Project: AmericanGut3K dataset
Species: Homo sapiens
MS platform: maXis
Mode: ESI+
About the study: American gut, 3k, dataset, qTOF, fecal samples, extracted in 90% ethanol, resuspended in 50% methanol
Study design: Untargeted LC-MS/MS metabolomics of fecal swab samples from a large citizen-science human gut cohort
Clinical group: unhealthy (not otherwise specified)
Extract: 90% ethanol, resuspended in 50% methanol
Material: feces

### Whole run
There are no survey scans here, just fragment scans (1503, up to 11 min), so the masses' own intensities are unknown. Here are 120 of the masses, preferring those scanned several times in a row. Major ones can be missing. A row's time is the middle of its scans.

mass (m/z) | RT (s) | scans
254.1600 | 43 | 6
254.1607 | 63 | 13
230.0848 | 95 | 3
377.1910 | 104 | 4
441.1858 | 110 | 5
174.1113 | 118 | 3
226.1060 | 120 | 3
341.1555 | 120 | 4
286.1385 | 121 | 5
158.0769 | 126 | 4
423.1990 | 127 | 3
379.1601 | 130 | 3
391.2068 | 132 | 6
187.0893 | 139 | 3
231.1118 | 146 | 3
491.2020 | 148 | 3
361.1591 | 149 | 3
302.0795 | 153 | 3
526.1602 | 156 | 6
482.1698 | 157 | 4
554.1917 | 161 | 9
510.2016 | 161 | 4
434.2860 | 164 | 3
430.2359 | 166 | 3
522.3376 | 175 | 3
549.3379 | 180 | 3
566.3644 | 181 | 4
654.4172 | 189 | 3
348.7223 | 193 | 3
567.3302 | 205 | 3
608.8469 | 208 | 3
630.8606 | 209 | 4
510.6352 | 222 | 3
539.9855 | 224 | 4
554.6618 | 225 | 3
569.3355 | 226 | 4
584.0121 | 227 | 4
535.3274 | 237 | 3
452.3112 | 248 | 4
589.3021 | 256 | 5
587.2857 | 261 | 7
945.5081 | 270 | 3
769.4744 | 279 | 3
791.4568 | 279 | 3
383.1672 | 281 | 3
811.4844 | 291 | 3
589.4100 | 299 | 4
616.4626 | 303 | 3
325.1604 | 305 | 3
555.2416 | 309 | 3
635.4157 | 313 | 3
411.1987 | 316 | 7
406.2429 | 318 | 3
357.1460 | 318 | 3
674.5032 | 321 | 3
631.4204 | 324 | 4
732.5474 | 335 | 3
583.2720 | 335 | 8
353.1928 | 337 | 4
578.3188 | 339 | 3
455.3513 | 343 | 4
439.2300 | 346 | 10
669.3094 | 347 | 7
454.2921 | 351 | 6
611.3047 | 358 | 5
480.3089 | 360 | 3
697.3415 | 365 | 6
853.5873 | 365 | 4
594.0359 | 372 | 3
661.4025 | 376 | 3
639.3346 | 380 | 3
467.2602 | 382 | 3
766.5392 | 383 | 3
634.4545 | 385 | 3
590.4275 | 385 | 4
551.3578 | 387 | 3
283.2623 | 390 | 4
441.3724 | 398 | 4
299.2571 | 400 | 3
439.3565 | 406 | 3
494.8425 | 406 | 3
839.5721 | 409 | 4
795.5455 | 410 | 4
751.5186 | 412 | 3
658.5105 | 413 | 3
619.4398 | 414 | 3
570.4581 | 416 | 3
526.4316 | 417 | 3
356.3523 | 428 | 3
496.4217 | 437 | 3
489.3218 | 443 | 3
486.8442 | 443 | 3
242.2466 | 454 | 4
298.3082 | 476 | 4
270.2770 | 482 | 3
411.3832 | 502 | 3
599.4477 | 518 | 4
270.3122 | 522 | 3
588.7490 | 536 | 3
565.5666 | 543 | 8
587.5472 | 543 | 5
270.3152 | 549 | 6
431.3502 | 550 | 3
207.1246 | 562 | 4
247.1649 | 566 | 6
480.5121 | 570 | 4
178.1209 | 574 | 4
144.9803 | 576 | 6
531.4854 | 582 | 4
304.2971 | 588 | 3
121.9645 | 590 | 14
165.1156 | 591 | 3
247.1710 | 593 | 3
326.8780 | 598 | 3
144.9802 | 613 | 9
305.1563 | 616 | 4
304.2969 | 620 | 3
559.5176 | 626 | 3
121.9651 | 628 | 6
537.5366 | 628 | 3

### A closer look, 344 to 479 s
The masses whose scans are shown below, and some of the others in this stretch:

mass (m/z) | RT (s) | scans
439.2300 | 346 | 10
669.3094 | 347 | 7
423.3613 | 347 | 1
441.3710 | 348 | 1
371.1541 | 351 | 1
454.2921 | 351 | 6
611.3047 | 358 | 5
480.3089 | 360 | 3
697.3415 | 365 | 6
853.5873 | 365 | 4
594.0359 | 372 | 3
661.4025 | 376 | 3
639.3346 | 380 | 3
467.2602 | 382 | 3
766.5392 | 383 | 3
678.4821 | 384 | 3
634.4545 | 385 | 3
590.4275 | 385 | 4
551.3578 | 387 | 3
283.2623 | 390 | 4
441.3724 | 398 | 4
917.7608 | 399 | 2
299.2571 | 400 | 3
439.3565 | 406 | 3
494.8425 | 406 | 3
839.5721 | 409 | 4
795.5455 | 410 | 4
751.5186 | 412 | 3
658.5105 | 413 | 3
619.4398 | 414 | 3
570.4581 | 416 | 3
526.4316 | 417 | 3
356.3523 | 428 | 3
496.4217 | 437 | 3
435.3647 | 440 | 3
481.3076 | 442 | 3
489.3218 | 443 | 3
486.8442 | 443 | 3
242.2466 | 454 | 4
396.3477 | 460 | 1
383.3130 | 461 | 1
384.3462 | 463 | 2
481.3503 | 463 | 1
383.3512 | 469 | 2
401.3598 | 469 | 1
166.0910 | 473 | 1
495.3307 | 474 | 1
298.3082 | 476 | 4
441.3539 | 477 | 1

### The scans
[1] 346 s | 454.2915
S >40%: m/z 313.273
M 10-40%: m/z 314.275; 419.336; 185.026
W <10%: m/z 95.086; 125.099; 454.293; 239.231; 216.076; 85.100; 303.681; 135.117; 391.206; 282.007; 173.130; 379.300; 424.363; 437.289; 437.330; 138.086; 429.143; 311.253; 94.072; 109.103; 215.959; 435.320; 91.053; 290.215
Fragments are those of a lysophosphatidylethanolamine. Mass fits LPE 16:0, C21H44NO7P, as [M+H]+.
Peaks:
  454.293 = precursor
  313.273 = C19H37O3+
  135.117 = C10H15+
  95.086 = C7H11+
  85.100 = C6H13+

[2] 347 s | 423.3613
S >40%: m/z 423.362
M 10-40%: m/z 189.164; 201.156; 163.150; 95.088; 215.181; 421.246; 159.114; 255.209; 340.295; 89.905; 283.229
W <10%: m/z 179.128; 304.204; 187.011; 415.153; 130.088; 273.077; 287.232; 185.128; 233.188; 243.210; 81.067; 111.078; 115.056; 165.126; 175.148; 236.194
Ion formula probably C30H47O+.

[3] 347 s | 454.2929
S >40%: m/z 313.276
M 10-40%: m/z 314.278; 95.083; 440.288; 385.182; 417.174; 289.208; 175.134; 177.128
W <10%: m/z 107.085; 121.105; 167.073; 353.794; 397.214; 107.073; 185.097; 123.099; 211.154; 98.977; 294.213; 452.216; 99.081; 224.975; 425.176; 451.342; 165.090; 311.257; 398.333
LPE 16:0, C21H44NO7P, [M+H]+; lysophosphatidylethanolamine by its class-specific fragments.
Peaks:
  311.257 = C19H35O3+
  177.128 = C12H17O+
  165.090 = C10H13O2+
  107.085 = C8H11+
  99.081 = C6H11O+

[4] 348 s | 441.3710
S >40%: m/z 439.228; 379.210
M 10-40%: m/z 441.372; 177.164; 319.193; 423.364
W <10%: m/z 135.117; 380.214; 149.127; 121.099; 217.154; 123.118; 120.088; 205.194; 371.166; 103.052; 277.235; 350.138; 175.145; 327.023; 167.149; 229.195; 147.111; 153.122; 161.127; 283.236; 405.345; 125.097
Ion formula probably C30H49O2+. A better scan would help confirm this. Much of the strong signal is not assigned to this ion.

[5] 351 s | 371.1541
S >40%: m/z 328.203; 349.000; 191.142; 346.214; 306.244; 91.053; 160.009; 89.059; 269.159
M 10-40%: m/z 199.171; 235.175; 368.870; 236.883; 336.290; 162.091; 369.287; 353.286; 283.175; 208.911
Small ions: 91.053 C7H7+, 89.059 C4H9O2+.

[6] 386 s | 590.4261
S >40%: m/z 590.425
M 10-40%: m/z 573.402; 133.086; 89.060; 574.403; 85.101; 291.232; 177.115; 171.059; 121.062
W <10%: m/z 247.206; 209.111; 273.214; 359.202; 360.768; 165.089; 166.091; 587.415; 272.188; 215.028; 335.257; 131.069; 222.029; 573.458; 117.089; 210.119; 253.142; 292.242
Composition C31H60NO9+; not identified further. Likely class: Phenol ethers.
Peaks:
  590.425 = precursor
  573.402 = C31H57O9+
  291.232 = C19H31O2+
  253.142 = C14H21O4+
  247.206 = C17H27O+
  131.069 = C6H11O3+
  85.101 = C6H13+

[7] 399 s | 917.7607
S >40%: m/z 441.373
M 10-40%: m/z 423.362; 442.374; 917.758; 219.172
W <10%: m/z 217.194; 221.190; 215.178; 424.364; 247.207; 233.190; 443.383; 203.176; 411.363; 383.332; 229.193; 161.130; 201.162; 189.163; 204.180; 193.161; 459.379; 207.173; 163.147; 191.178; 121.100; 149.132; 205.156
Composition C60H101O6+; not identified further. Likely class: Prenol lipids.
Peaks:
  917.758 = precursor
  459.379 = C30H51O3+
  441.373 = C30H49O2+
  423.362 = C30H47O+
  411.363 = C29H47O+
  383.332 = C27H43O+
  233.190 = C16H25O+
  229.193 = C17H25+
  221.190 = C15H25O+
  217.194 = C16H25+
  215.178 = C16H23+
  207.173 = C14H23O+
  201.162 = C15H21+
  191.178 = C14H23+
  189.163 = C14H21+
  163.147 = C12H19+

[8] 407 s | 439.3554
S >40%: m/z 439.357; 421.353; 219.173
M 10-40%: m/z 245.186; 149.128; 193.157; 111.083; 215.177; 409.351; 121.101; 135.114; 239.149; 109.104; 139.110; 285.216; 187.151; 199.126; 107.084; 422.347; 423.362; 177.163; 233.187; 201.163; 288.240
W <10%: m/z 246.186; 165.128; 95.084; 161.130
Composition C30H47O2+; not identified further. A better scan would help confirm this. Much of the strong signal is not assigned to this ion.

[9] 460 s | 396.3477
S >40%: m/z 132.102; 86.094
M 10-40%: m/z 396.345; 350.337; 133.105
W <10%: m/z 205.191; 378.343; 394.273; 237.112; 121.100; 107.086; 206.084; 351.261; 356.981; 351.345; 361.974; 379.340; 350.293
A weak lead: FA 18:1 amide of leucine, C24H45NO3, [M+H]+. A better scan would help confirm this.
Peaks:
  396.345 = precursor
  132.102 = C6H14NO2+
  121.100 = C9H13+
  107.086 = C8H11+

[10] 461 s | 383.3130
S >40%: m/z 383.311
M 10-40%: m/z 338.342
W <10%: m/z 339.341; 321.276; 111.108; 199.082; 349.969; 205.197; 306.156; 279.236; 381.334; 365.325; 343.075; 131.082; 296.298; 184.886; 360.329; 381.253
Ion formula probably C21H44NaO4+. Another ion of the same compound would help confirm this.

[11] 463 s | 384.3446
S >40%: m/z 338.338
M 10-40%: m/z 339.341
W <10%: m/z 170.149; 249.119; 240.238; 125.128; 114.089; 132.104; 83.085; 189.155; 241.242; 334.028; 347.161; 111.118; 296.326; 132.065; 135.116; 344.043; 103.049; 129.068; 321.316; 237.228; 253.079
Composition C23H46NO3+; not identified further. A better scan would help confirm this.

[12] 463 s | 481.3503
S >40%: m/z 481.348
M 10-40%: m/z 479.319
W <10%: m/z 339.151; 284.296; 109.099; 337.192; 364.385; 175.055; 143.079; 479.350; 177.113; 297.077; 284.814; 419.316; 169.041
Ion formula probably C26H50NaO6+. Another ion of the same compound would help confirm this.

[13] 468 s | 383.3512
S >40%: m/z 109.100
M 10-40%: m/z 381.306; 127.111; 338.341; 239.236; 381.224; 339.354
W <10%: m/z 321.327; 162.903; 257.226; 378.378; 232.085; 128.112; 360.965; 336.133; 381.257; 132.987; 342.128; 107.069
Ion formula probably C24H47O3+.

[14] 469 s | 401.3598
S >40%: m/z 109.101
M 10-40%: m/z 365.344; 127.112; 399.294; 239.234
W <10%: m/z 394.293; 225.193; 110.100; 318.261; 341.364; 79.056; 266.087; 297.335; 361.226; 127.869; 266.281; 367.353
Ion formula probably C24H49O4+. Another ion of the same compound would help confirm this.
Peaks:
  127.112 = C8H15O+
  109.101 = C8H13+

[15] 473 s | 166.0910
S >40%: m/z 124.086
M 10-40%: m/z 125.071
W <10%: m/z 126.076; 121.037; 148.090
No confident match or formula.

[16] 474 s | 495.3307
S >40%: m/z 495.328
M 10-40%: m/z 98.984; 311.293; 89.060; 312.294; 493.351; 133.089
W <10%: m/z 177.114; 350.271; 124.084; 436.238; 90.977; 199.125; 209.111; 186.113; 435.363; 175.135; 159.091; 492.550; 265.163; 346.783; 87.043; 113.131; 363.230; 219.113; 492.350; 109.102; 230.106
Ion formula probably C28H47O7+. A better scan would help confirm this.

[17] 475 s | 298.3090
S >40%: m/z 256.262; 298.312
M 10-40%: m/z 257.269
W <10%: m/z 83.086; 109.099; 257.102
Ion C19H40NO+, likely [M+H]+ of C19H39NO; structure open. A better scan would help confirm this.
Peaks:
  298.312 = precursor
  256.262 = C16H34NO+
Candidates for C19H39NO [M+H]+, with the chance of each:
  Hexadecanoic acid propylamide, CCCCCCCCCCCCCCCC(=O)NCCC (0.24)
  Palmitoylisopropylamide, CCCCCCCCCCCCCCCC(=O)NC(C)C (0.05)
  other (0.71)

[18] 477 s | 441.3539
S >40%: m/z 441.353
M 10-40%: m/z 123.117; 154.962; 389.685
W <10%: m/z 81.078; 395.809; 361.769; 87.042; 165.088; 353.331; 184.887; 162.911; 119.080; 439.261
Ion formula probably C24H50NaO5+. Another ion of the same compound would help confirm this.

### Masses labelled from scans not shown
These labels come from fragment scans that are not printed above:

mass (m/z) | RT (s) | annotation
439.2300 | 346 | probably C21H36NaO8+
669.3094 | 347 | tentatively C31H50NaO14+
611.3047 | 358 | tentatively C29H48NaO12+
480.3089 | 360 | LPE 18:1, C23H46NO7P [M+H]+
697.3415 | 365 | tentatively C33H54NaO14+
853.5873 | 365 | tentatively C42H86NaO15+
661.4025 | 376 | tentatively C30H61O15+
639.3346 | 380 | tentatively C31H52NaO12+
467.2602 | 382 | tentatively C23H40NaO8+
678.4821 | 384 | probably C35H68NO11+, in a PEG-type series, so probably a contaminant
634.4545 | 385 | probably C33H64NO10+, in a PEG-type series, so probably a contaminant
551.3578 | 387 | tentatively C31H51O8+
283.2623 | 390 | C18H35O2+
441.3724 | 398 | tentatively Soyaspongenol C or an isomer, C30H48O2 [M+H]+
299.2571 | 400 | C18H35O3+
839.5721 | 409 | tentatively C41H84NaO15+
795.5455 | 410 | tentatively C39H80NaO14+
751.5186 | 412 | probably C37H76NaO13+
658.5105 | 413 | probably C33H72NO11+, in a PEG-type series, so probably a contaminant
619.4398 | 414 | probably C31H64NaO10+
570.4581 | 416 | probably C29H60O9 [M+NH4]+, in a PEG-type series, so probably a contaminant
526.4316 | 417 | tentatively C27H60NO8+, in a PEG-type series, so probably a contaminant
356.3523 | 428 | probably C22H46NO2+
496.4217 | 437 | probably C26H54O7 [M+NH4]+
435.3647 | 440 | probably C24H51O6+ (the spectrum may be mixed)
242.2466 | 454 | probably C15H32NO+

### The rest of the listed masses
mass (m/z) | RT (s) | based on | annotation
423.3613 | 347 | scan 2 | tentatively C30H47O+
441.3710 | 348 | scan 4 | tentatively C30H49O2+ (the spectrum may be mixed)
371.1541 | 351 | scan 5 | unlabelled
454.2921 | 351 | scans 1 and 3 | LPE 16:0, C21H44NO7P [M+H]+
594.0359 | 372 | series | probably a PEG-type polymer or detergent, one of a series 44.026 Da apart in neutral mass
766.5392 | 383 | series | probably a PEG-type polymer or detergent, one of a series 44.026 Da apart in neutral mass
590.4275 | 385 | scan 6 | C31H60NO9+, in a PEG-type series, so probably a contaminant
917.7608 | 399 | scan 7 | C60H101O6+
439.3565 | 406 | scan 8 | probably C30H47O2+ (the spectrum may be mixed)
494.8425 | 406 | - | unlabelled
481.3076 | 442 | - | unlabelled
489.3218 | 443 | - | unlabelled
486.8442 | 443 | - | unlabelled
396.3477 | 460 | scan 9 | tentatively FA 18:1 amide of leucine, C24H45NO3 [M+H]+
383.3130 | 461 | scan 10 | tentatively C21H44NaO4+
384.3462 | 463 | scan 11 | probably C23H46NO3+
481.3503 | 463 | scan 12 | tentatively C26H50NaO6+
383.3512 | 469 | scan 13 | tentatively C24H47O3+
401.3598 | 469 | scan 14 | tentatively C24H49O4+
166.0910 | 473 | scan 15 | unlabelled
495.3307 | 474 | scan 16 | tentatively C28H47O7+
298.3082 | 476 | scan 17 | probably C19H39NO [M+H]+
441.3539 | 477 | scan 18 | tentatively C24H50NaO5+